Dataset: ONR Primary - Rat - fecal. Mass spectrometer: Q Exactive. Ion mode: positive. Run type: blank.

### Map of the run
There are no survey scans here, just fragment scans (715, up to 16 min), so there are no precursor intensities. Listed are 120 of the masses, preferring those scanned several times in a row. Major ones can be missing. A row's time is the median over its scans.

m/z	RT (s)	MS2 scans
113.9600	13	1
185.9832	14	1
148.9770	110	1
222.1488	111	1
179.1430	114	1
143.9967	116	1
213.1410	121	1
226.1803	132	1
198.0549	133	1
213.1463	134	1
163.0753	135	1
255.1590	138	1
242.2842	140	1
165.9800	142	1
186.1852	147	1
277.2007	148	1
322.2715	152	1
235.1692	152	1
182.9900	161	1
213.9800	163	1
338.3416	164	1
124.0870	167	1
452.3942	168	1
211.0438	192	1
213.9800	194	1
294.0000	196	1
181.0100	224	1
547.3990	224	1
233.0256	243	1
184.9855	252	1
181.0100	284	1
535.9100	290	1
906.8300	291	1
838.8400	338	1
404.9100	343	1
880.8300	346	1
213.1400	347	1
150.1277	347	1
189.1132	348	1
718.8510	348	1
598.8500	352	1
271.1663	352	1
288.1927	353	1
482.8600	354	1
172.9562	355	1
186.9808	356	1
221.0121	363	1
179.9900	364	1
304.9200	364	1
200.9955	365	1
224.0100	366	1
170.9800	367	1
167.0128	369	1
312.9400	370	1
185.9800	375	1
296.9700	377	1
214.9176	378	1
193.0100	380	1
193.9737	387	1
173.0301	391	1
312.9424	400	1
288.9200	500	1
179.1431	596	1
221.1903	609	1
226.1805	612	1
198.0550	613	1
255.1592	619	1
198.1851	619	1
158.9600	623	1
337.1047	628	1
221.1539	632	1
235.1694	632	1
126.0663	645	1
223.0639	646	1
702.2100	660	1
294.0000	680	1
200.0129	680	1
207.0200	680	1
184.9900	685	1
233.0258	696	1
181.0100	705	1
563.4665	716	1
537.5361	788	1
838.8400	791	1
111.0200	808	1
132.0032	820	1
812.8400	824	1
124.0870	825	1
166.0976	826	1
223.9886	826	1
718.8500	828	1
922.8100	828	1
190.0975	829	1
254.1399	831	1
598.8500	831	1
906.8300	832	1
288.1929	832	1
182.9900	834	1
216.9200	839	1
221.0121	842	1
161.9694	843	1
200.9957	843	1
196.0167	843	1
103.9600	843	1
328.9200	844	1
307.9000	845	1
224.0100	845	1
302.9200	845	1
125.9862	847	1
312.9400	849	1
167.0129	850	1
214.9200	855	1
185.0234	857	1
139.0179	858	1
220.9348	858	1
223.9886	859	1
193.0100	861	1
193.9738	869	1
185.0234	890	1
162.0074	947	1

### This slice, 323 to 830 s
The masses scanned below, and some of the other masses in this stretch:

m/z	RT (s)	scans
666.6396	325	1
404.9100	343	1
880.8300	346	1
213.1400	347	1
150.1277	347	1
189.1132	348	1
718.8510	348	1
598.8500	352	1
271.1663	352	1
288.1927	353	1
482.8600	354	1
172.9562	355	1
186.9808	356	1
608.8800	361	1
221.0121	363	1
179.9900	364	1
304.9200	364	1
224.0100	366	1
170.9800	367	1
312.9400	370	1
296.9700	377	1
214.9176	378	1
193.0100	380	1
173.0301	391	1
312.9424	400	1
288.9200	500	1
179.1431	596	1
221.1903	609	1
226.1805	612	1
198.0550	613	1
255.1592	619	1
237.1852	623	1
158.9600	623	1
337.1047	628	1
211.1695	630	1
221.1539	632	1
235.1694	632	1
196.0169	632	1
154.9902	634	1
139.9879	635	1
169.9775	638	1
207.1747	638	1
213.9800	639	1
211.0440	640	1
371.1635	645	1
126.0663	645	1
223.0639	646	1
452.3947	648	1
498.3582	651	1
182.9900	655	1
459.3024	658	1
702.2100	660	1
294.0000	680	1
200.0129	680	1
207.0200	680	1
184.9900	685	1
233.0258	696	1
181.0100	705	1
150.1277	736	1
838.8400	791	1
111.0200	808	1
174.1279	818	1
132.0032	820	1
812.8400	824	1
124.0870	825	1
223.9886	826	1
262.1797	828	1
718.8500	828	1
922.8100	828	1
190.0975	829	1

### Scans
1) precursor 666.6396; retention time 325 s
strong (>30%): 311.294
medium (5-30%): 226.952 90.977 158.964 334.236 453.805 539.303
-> Best ion formula, uncertain: C42H84NO4+.
Peaks: 311.294 C20H39O2+
Ranked candidates for C42H84NO4 [M]+: dimethylbis[2-(octadecanoyloxy)ethyl]azanium, CCCCCCCCCCCCCCCCCC(=O)OCC[N+](C)(C)CCOC(=O)CCCCCCCCCCCCCCCCC 0.11 | not listed 0.89

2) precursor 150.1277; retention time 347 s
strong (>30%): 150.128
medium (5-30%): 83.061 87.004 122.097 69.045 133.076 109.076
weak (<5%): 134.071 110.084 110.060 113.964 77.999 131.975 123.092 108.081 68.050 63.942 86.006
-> Ion formula C10H16N+; adduct and structure open. This scan alone may not settle the call.

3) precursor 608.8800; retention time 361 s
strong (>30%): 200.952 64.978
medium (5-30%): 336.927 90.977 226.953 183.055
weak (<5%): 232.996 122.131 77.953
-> Likely inorganic or metal-containing ion.

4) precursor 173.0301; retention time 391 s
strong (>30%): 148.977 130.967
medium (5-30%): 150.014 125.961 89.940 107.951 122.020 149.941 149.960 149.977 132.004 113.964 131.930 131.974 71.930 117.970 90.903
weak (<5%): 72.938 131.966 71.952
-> Likely inorganic or metal-containing ion.

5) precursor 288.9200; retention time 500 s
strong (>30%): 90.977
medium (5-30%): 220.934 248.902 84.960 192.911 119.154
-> Likely inorganic or metal-containing ion.

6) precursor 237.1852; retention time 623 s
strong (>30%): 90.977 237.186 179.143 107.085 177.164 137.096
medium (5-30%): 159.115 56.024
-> Best ion formula, uncertain: C15H25O2+.

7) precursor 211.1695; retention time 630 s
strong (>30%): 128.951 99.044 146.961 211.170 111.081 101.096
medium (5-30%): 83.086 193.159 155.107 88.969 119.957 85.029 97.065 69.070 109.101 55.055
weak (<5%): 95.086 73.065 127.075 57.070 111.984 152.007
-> Likely formula C13H22O2 ([M+H]+, ion C13H23O2+). This scan alone may not settle the call.
Peaks: 55.055 C4H7+ | 57.070 C4H9+ | 69.070 C5H9+ | 73.065 C4H9O+ | 83.086 C6H11+ | 85.029 C4H5O2+ | 95.086 C7H11+ | 97.065 C6H9O+ | 99.044 C5H7O2+ | 101.096 C6H13O+ | 109.101 C8H13+ | 111.081 C7H11O+ | 127.075 C7H11O2+ (C6H12 lost) | 155.107 C9H15O2+ (C4H8 lost) | 193.159 C13H21O+ (H2O lost) | 211.170 C13H23O2+ (precursor)

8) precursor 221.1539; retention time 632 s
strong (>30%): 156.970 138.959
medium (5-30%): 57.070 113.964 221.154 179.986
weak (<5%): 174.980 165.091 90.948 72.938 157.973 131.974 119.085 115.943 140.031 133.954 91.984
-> Best ion formula, uncertain: C14H21O2+. This spectrum alone may not be enough to confirm it. Some main peaks are unassigned, so the spectrum may be mixed.

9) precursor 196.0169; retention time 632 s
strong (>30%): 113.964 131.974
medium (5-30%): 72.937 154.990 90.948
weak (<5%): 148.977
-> Likely inorganic or metal-containing ion.

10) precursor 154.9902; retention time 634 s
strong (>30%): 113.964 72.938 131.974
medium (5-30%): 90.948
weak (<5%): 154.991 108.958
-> Likely inorganic or metal-containing ion.

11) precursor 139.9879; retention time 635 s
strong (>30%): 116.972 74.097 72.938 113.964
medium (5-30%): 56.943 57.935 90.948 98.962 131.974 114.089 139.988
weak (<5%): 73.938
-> Likely inorganic or metal-containing ion.

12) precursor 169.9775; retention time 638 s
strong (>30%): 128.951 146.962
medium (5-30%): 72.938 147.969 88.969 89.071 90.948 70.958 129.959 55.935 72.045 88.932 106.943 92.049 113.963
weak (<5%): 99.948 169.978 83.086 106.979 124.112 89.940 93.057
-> Likely inorganic or metal-containing ion.

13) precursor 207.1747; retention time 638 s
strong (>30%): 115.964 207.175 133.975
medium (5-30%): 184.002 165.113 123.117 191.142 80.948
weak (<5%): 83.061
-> Best ion formula, uncertain: C14H23O+. This spectrum alone may not be enough to confirm it. Some main peaks are unassigned, so the spectrum may be mixed.

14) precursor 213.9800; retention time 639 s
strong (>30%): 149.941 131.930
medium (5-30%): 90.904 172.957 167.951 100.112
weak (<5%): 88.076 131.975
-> Likely inorganic or metal-containing ion.

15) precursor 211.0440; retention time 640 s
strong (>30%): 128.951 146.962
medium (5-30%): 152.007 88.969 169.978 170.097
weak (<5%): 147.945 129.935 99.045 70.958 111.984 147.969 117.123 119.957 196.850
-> Likely inorganic or metal-containing ion.

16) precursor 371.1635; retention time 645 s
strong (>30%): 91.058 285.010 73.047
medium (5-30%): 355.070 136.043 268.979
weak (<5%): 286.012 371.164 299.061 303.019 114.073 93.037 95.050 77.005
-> Likely siloxane background ion.

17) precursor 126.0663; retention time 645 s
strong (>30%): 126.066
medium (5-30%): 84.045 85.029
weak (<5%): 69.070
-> Likely formula C5H7N3O ([M+H]+, ion C5H8N3O+).
Peaks: 84.045 C4H6NO+ (CH2N2 lost) | 126.066 C5H8N3O+ (precursor)
Ranked candidates for C5H7N3O [M+H]+: 2-amino-4-hydroxy-6-methylpyrimidine, Cc1cc(O)nc(N)n1 0.21 | not listed 0.79

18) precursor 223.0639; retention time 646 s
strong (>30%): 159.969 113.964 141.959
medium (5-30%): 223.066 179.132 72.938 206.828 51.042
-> Likely inorganic or metal-containing ion. This scan alone may not settle the call.

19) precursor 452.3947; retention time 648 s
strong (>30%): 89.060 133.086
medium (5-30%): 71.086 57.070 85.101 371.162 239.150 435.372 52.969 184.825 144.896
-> [M+NH4]+ of C24H50O6; a weak lead is CCCCCCCCCCCCCCOCCOCCOCCOCCOCCO or something close to it.
Peaks: 57.070 C4H9+ | 71.086 C5H11+ | 85.101 C6H13+ | 239.150 C10H23O6+
Ranked candidates for C24H50O6 [M+NH4]+: CCCCCCCCCCCCCCOCCOCCOCCOCCOCCO 0.35 | not listed 0.65

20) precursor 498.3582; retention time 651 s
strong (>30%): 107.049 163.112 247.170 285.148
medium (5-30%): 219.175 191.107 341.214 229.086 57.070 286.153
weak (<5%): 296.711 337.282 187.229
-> Likely formula C31H44O4 ([M+NH4]+, ion C31H48NO4+).
Peaks: 57.070 C4H9+ | 107.049 C7H7O+ | 163.112 C11H15O+ | 191.107 C12H15O2+ | 219.175 C15H23O+ | 229.086 C14H13O3+ | 247.170 C16H23O2+ | 285.148 C18H21O3+

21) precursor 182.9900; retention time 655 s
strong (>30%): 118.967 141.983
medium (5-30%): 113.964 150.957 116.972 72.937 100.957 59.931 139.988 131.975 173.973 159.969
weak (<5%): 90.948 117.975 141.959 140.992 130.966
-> Likely inorganic or metal-containing ion.

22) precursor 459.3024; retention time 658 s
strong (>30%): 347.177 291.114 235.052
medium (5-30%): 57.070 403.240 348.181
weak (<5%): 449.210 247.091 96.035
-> Likely formula C28H43O3P ([M+H]+, ion C28H44O3P+). Likely class: Benzene and substituted derivatives.
Peaks: 57.070 C4H9+ | 235.052 C12H12O3P+ | 291.114 C16H20O3P+ | 347.177 C20H28O3P+ | 403.240 C24H36O3P+ (C4H8 lost)
Ranked candidates for C28H43O3P [M+H]+: bis(2,4-ditert-butylphenyl) hydrogen phosphite, CC(C)(C)c1ccc(OP(O)Oc2ccc(C(C)(C)C)cc2C(C)(C)C)c(C(C)(C)C)c1 0.30 | bis(3,5-ditert-butylphenyl) hydrogen phosphite, CC(C)(C)c1cc(OP(O)Oc2cc(C(C)(C)C)cc(C(C)(C)C)c2)cc(C(C)(C)C)c1 0.03 | bis(3,4-ditert-butylphenyl) hydrogen phosphite, CC(C)(C)c1ccc(OP(O)Oc2ccc(C(C)(C)C)c(C(C)(C)C)c2)cc1C(C)(C)C 0.03 | not listed 0.64

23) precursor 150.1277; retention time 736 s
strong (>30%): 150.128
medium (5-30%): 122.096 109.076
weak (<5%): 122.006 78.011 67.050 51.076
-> Ion formula C10H16N+; adduct and structure open.

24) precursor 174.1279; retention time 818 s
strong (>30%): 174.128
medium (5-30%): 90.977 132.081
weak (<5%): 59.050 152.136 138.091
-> Likely formula C12H15N ([M+H]+, ion C12H16N+).

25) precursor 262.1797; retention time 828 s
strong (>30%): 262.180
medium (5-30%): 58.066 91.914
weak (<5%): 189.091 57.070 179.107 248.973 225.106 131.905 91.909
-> Best ion formula, uncertain: C16H24NO2+.
Peaks: 57.070 C4H9+ | 58.066 C3H8N+ | 179.107 C11H15O2+ (C5H9N lost) | 189.091 C12H13O2+ (C4H11N lost) | 262.180 C16H24NO2+ (precursor)

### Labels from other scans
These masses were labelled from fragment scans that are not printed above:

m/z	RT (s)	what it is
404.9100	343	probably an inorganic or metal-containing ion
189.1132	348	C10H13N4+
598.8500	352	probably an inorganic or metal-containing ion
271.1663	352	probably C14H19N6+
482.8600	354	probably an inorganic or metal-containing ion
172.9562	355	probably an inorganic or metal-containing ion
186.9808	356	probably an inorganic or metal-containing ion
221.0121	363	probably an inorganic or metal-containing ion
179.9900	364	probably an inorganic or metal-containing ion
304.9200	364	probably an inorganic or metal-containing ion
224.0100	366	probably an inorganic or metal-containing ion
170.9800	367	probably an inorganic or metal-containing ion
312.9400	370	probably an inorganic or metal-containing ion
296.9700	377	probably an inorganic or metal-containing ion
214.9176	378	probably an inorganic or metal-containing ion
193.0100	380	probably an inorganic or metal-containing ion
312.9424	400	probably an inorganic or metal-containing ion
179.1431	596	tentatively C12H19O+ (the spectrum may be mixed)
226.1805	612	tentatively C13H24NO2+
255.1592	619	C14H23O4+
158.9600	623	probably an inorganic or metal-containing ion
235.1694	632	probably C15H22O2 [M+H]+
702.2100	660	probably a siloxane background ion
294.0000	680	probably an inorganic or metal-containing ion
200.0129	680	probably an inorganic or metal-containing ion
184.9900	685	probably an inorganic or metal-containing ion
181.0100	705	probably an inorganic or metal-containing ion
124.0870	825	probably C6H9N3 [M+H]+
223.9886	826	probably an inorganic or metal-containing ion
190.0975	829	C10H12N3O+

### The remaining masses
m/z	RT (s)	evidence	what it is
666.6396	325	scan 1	tentatively C42H84NO4+
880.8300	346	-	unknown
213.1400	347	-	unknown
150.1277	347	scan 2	probably C10H16N+
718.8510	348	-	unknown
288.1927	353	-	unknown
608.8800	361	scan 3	probably an inorganic or metal-containing ion
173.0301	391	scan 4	probably an inorganic or metal-containing ion
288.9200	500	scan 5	probably an inorganic or metal-containing ion
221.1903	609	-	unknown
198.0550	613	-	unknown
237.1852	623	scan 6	tentatively C15H25O2+
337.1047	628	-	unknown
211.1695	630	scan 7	probably C13H22O2 [M+H]+
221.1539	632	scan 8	tentatively C14H21O2+ (the spectrum may be mixed)
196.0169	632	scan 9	probably an inorganic or metal-containing ion
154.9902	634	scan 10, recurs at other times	probably an inorganic or metal-containing ion (perhaps background, or a peak's tail)
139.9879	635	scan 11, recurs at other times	probably an inorganic or metal-containing ion (perhaps background, or a peak's tail)
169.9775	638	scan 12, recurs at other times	probably an inorganic or metal-containing ion (perhaps background, or a peak's tail)
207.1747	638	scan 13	tentatively C14H23O+ (the spectrum may be mixed)
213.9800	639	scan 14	probably an inorganic or metal-containing ion
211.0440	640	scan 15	probably an inorganic or metal-containing ion
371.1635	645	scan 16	probably a siloxane background ion
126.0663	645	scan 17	probably C5H7N3O [M+H]+
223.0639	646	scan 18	probably an inorganic or metal-containing ion
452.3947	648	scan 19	tentatively CCCCCCCCCCCCCCOCCOCCOCCOCCOCCO or an isomer, C24H50O6 [M+NH4]+, usually a lab contaminant
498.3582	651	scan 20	probably C31H44O4 [M+NH4]+
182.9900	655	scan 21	probably an inorganic or metal-containing ion
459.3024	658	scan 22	probably C28H43O3P [M+H]+
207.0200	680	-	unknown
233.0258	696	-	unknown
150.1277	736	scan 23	probably C10H16N+
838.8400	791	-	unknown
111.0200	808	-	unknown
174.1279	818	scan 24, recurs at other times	probably C12H15N [M+H]+ (perhaps background, or a peak's tail)
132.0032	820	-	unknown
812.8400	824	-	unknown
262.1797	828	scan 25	tentatively C16H24NO2+
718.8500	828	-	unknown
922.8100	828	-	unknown